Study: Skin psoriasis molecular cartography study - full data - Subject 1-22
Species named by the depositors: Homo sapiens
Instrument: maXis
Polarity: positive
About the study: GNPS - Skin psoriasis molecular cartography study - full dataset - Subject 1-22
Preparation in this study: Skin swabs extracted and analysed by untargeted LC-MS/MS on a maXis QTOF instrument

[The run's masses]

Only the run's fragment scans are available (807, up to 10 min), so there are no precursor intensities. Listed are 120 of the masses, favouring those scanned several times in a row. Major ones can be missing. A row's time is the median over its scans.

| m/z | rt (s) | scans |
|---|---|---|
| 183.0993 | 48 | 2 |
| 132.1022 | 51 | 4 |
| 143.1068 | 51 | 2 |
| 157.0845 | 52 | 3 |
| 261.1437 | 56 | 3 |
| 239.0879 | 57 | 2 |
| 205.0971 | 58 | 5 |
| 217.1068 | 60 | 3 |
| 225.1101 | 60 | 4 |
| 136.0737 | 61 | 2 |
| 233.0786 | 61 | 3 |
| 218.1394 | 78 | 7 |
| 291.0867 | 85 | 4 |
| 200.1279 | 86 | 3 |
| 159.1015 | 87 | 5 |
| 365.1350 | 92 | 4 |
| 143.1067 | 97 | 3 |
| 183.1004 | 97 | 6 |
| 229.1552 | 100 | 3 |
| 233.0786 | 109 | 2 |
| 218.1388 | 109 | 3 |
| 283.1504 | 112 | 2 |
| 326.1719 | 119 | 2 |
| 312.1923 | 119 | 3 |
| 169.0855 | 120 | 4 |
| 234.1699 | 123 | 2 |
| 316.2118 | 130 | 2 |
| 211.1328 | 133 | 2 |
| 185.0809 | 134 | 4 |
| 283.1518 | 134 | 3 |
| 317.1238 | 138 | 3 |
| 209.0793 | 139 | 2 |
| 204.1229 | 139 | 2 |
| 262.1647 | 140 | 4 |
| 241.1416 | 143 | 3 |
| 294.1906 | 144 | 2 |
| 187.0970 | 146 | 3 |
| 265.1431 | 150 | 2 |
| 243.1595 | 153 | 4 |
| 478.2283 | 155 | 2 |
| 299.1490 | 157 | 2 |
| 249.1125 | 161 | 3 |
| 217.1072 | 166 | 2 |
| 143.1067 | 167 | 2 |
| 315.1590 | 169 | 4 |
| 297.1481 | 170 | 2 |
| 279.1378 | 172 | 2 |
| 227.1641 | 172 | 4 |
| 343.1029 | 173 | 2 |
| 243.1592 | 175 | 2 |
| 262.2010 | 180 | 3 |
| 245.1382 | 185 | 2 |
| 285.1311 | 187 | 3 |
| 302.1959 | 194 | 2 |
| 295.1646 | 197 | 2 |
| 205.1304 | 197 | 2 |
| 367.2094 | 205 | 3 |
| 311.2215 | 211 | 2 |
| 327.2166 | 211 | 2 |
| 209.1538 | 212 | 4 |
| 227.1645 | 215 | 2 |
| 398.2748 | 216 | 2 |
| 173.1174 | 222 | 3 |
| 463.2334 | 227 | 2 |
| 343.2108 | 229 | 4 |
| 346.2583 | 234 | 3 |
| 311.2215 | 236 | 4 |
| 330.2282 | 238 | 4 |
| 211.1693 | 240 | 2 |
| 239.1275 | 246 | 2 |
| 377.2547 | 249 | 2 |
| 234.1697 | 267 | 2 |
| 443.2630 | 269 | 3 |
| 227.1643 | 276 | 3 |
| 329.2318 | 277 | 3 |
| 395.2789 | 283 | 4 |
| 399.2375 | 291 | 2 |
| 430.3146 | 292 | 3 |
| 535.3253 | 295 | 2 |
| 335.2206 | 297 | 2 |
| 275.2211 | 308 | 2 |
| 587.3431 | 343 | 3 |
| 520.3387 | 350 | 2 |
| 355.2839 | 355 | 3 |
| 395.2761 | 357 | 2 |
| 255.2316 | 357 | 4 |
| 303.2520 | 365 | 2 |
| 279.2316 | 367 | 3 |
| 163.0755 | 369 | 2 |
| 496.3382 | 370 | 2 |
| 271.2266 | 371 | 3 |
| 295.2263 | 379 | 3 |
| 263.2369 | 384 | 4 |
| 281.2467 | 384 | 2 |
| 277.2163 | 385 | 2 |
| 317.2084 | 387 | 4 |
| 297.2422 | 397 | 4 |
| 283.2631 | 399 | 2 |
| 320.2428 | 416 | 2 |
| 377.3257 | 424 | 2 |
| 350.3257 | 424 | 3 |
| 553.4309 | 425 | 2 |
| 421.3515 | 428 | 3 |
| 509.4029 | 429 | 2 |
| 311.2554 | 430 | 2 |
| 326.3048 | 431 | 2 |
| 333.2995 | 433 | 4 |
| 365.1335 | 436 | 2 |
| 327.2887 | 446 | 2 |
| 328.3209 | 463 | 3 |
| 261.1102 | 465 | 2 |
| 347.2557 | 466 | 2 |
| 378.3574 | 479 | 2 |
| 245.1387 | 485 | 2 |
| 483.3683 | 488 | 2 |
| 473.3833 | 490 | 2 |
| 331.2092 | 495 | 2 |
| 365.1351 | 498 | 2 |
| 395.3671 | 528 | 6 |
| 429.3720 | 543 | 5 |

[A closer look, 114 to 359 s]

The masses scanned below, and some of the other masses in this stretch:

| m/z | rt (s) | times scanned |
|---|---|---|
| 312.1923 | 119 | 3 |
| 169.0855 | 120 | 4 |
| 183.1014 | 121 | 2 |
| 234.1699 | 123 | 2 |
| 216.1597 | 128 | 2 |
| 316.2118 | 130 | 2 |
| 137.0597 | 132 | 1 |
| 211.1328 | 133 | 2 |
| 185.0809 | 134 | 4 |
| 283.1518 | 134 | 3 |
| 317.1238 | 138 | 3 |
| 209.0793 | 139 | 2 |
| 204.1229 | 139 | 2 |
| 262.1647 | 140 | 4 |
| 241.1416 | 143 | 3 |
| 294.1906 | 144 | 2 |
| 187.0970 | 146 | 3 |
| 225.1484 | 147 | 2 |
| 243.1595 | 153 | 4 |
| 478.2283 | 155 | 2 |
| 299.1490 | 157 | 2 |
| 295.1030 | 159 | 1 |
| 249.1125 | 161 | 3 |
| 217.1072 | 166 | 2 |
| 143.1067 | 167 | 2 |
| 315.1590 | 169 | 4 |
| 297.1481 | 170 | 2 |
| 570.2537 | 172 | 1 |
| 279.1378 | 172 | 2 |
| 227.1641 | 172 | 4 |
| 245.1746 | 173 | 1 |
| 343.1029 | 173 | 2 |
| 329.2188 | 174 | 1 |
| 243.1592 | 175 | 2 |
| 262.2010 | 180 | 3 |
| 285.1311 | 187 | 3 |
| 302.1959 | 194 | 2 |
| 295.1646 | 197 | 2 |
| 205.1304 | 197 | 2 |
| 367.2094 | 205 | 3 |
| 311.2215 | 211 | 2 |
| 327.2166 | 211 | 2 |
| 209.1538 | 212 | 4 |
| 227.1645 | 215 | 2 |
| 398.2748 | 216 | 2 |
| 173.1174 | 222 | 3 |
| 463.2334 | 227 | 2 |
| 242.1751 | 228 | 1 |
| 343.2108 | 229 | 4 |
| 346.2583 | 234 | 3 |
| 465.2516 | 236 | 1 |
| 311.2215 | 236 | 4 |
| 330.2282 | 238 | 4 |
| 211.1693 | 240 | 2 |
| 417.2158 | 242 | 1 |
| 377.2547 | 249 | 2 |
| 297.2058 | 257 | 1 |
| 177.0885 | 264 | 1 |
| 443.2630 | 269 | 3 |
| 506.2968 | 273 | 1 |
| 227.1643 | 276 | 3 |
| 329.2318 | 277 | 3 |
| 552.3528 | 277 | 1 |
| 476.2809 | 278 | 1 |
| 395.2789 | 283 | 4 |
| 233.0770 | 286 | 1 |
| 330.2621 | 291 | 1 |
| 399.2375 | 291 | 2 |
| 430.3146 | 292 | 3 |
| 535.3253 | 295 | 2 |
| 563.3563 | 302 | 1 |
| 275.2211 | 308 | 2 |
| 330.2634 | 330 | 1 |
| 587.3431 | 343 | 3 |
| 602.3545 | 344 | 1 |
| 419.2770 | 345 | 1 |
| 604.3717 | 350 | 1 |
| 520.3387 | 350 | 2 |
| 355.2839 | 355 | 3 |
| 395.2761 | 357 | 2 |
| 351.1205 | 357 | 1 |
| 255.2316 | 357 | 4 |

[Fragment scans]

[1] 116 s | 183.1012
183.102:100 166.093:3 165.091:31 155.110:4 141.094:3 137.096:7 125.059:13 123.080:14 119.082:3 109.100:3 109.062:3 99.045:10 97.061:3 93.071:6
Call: Peaks explained: 165.091 C10H13O2+, 125.059 C7H9O2+, 123.080 C8H11O+, 99.045 C5H7O2+. Ion C10H15O3+, likely [M+H]+ of C10H14O3; structure open.

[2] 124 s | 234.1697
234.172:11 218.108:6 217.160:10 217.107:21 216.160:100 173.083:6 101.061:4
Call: Losses from the precursor: H2O to 216.160. Ion C11H24NO4+, likely [M+H]+ of C11H23NO4; structure open. This scan alone may not settle the call.
Possible structures for C11H23NO4 [M+H]+ (probability):
0.27 Sinbaglustat, CCCCCN1CC(O)C(O)C(O)C1CO
0.73 not listed

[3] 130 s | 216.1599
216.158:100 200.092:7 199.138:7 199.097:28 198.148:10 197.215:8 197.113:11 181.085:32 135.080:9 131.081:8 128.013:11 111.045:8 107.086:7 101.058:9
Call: Best ion formula, uncertain: C11H22NO3+.

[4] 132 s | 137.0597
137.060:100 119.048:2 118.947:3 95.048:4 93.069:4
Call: Peaks explained: 95.048 C6H7O+, 93.069 C7H9+. Ion C8H9O2+, likely [M+H]+ of C8H8O2; structure open.
Possible structures for C8H8O2 [M+H]+ (probability):
0.10 Oxonol, OC1=CC=CC=CC=CO1
0.04 4-acetylcyclohexa-2,4-dien-1-one, CC(=O)C1=CCC(=O)C=C1
0.04 4-Methylbenzoic acid, Cc1ccc(C(=O)O)cc1
0.82 not listed

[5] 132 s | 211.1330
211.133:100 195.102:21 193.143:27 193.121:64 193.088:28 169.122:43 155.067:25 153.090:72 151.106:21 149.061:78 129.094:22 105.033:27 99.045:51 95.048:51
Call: Assigned ions: 193.121 C12H17O2+, 153.090 C9H13O2+, 149.061 C9H9O2+. The ion is C12H19O3+.

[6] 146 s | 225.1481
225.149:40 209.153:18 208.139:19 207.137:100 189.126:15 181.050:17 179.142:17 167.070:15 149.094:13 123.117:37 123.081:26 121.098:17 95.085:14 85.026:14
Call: The ion is C13H21O3+.

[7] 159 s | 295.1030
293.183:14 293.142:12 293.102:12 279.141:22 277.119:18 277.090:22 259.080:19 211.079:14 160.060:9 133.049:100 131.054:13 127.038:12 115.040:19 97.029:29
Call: Peaks explained: 133.049 C5H9O4+, 97.029 C5H5O2+. The ion is C11H19O9+.

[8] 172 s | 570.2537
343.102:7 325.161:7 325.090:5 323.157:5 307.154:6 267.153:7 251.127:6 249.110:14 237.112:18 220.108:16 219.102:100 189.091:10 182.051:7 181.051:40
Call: Fragments: 343.102 C15H19O9+, 251.127 C14H19O4+, 249.110 C14H17O4+, 237.112 C13H17O4+, 219.102 C13H15O3+, 189.091 C12H13O2+. The ion is C27H40NO12+.

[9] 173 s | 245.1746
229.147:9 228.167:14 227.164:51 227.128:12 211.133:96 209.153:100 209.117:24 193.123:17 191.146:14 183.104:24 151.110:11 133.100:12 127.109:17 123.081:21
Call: The ion is C13H25O4+.

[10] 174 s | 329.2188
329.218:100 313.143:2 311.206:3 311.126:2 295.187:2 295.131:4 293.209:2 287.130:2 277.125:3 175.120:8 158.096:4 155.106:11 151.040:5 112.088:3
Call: Ion C15H29N4O4+, likely [M+H]+ of C15H28N4O4; structure open. Likely class: Carboxylic acids and derivatives.

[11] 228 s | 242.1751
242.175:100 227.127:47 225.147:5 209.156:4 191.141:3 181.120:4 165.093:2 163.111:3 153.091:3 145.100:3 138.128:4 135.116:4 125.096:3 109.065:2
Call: Best ion formula, uncertain: C13H24NO3+. This scan alone may not settle the call.

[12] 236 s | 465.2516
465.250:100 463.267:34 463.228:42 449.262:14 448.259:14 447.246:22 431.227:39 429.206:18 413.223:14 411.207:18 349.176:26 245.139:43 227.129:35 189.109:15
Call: No annotation.

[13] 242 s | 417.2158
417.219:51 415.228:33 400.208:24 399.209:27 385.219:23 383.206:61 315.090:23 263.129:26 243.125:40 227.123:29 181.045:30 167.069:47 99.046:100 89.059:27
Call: Fragments with one fitting formula: 89.059 C4H9O2+. Often a marker: 89.059 (polyethylene glycol unit); isomers are possible.

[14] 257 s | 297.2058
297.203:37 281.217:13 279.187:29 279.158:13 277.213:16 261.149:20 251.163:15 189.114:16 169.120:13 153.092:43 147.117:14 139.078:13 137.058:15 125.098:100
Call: Losses from the precursor: C2H6O to 251.163. Best ion formula, uncertain: C17H29O4+. Much of the strong signal is not assigned to this ion.

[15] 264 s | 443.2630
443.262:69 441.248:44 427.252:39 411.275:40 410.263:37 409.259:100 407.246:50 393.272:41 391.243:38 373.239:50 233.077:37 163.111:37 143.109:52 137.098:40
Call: Best ion formula, uncertain: C23H39O8+.

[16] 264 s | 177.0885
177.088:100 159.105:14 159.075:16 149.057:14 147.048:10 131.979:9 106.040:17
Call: Losses from the precursor: C2H4 to 149.057. The ion is C9H14NaO2+. This ion alone may not settle the call.

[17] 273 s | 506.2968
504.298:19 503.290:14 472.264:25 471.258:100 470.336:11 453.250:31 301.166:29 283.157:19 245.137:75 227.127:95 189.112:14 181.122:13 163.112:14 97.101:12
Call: The ion is C24H44NO10+.

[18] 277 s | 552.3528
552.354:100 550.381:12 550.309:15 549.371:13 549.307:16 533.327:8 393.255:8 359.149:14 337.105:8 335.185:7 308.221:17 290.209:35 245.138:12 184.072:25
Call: No annotation.

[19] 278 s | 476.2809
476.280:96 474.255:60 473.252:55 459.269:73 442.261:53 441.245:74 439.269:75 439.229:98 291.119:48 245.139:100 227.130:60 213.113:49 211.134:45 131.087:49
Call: Losses from the precursor: H2O + NH3 to 441.245. Best ion formula, uncertain: C21H43NNaO9+. This ion alone may not settle the call.

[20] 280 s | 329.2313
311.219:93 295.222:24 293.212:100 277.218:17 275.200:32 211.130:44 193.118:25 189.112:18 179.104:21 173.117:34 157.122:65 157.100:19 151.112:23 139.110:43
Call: Ion C18H33O5+, likely [M+H]+ of C18H32O5; structure open.

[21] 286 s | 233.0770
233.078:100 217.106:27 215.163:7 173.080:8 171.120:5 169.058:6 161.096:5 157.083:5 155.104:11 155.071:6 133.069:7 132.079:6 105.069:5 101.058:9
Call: Fragments with one fitting formula: 105.069 C8H9+.

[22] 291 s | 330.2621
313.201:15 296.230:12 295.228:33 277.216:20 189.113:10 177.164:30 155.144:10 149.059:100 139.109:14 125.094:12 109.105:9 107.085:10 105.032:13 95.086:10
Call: Best ion formula, uncertain: C18H36NO4+.

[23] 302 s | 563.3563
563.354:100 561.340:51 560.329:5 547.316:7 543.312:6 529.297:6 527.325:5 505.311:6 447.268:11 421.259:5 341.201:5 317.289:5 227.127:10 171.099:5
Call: Assigned product ions: 505.311 C27H46NaO7+, 227.127 C12H19O4+. Best ion formula, uncertain: C30H52NaO8+.

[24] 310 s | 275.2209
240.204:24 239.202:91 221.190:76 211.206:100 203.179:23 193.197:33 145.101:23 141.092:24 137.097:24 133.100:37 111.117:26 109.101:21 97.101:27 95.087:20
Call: Ion C15H31O4+, likely [M+H]+ of C15H30O4; structure open.

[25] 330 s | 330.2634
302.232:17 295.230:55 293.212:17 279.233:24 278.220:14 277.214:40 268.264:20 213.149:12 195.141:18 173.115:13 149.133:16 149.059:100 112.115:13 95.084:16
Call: Assigned product ions: 302.232 C16H32NO4+, 277.214 C18H29O2+, 268.264 C17H34NO+, 149.133 C11H17+, 149.059 C9H9O2+, 95.084 C7H11+. The ion is C18H36NO4+.

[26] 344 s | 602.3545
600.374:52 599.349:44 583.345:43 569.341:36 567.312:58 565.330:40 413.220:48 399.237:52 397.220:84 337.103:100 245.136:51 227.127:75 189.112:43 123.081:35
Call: Fragments with one fitting formula: 123.081 C8H11O+.

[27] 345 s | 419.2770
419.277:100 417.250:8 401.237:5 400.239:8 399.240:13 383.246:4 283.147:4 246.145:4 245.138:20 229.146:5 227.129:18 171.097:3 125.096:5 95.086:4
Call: Fragments with one fitting formula: 95.086 C7H11+.

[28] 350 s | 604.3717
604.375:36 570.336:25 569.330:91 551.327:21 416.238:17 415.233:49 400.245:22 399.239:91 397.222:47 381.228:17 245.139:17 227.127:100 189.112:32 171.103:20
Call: The ion is C30H54NO11+.

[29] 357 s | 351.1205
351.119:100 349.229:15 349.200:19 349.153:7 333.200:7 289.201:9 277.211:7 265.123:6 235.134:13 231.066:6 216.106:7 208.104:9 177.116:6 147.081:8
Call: Unknown.

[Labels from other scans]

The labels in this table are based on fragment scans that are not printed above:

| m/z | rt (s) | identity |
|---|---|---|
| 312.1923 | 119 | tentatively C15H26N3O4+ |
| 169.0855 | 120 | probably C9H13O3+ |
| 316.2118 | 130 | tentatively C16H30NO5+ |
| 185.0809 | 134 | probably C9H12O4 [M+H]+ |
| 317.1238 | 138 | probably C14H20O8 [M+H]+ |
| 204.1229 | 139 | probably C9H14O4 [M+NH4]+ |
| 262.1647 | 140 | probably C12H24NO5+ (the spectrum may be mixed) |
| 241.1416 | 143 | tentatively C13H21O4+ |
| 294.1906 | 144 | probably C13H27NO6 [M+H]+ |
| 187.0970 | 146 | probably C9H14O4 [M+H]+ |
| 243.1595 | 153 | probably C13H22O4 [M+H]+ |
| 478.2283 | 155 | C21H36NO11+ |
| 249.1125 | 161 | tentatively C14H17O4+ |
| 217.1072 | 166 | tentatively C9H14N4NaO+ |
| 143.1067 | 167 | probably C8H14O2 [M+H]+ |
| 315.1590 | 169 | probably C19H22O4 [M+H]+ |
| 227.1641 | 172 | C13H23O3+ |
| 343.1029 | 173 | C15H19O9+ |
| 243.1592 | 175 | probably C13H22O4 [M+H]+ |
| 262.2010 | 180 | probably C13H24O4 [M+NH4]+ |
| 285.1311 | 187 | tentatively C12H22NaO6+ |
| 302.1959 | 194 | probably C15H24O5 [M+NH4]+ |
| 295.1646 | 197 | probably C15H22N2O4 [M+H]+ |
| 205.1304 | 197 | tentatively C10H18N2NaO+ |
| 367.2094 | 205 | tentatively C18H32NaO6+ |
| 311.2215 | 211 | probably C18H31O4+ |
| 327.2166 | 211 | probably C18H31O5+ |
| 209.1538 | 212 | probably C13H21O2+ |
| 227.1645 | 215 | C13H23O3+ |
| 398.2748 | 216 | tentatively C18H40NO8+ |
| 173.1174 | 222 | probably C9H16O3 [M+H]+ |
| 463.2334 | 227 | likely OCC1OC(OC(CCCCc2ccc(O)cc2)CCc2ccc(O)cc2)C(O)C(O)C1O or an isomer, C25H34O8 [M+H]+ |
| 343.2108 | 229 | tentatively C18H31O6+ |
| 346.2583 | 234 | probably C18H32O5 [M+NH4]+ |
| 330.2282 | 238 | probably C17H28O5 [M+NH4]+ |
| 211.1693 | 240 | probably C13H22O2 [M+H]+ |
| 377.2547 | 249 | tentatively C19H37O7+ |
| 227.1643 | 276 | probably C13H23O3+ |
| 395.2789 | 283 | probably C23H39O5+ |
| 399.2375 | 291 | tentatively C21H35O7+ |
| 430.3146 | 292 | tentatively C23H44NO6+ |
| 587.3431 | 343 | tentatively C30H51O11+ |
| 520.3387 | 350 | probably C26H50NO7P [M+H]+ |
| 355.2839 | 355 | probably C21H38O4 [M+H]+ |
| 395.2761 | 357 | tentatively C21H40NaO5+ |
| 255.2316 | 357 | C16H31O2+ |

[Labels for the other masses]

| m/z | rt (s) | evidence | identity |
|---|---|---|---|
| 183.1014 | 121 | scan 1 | probably C10H14O3 [M+H]+ |
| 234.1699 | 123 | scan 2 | probably C11H23NO4 [M+H]+ |
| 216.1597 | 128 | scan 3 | tentatively C11H22NO3+ |
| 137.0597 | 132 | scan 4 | probably C8H8O2 [M+H]+ |
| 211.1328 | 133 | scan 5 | C12H19O3+ |
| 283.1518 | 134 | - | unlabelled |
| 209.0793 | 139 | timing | probably [M+Na]+ of the molecule that gives 204.1229 (C9H14O4) |
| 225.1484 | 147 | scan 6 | C13H21O3+ |
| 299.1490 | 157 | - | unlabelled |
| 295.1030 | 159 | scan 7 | C11H19O9+ |
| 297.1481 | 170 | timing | probably [M+H-H2O]+ of the molecule that gives 315.1590 (C19H22O4) |
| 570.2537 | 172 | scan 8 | C27H40NO12+ |
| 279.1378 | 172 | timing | probably [M+H-2H2O]+ of the molecule that gives 315.1590 (C19H22O4) |
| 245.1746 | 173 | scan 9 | C13H25O4+ |
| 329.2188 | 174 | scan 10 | probably C15H28N4O4 [M+H]+ |
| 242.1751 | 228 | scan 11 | tentatively C13H24NO3+ |
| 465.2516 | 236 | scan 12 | unlabelled |
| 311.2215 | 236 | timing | probably [M+H-H2O]+ of the molecule that gives 346.2583 (C18H32O5) |
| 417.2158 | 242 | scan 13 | unlabelled |
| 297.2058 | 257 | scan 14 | tentatively C17H29O4+ (the spectrum may be mixed) |
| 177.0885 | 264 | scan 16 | probably C9H14NaO2+ |
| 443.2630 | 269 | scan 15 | tentatively C23H39O8+ |
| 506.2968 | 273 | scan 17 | C24H44NO10+ |
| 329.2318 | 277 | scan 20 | probably C18H32O5 [M+H]+ |
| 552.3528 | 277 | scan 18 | unlabelled |
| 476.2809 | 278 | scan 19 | tentatively C21H43NNaO9+ |
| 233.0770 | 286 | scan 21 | unlabelled |
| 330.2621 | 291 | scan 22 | tentatively C18H36NO4+ |
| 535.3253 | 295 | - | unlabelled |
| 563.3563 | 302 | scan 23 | tentatively C30H52NaO8+ |
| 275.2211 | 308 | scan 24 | probably C15H30O4 [M+H]+ |
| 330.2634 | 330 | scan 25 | C18H36NO4+ |
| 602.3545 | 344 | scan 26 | unlabelled |
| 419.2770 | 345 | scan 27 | unlabelled |
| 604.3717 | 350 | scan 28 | C30H54NO11+ |
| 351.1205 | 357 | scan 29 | unlabelled |

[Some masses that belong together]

- At 139 s, 2 masses probably come from one molecule, C9H14O4: 204.1229 [M+NH4]+ and 209.0793 [M+Na]+.
- At 169 s, 3 masses probably come from one molecule, C19H22O4: 315.1590 [M+H]+, 297.1481 [M+H-H2O]+ and 279.1378 [M+H-2H2O]+.
- At 234 s, 2 masses probably come from one molecule, C18H32O5: 346.2583 [M+NH4]+ and 311.2215 [M+H-H2O]+.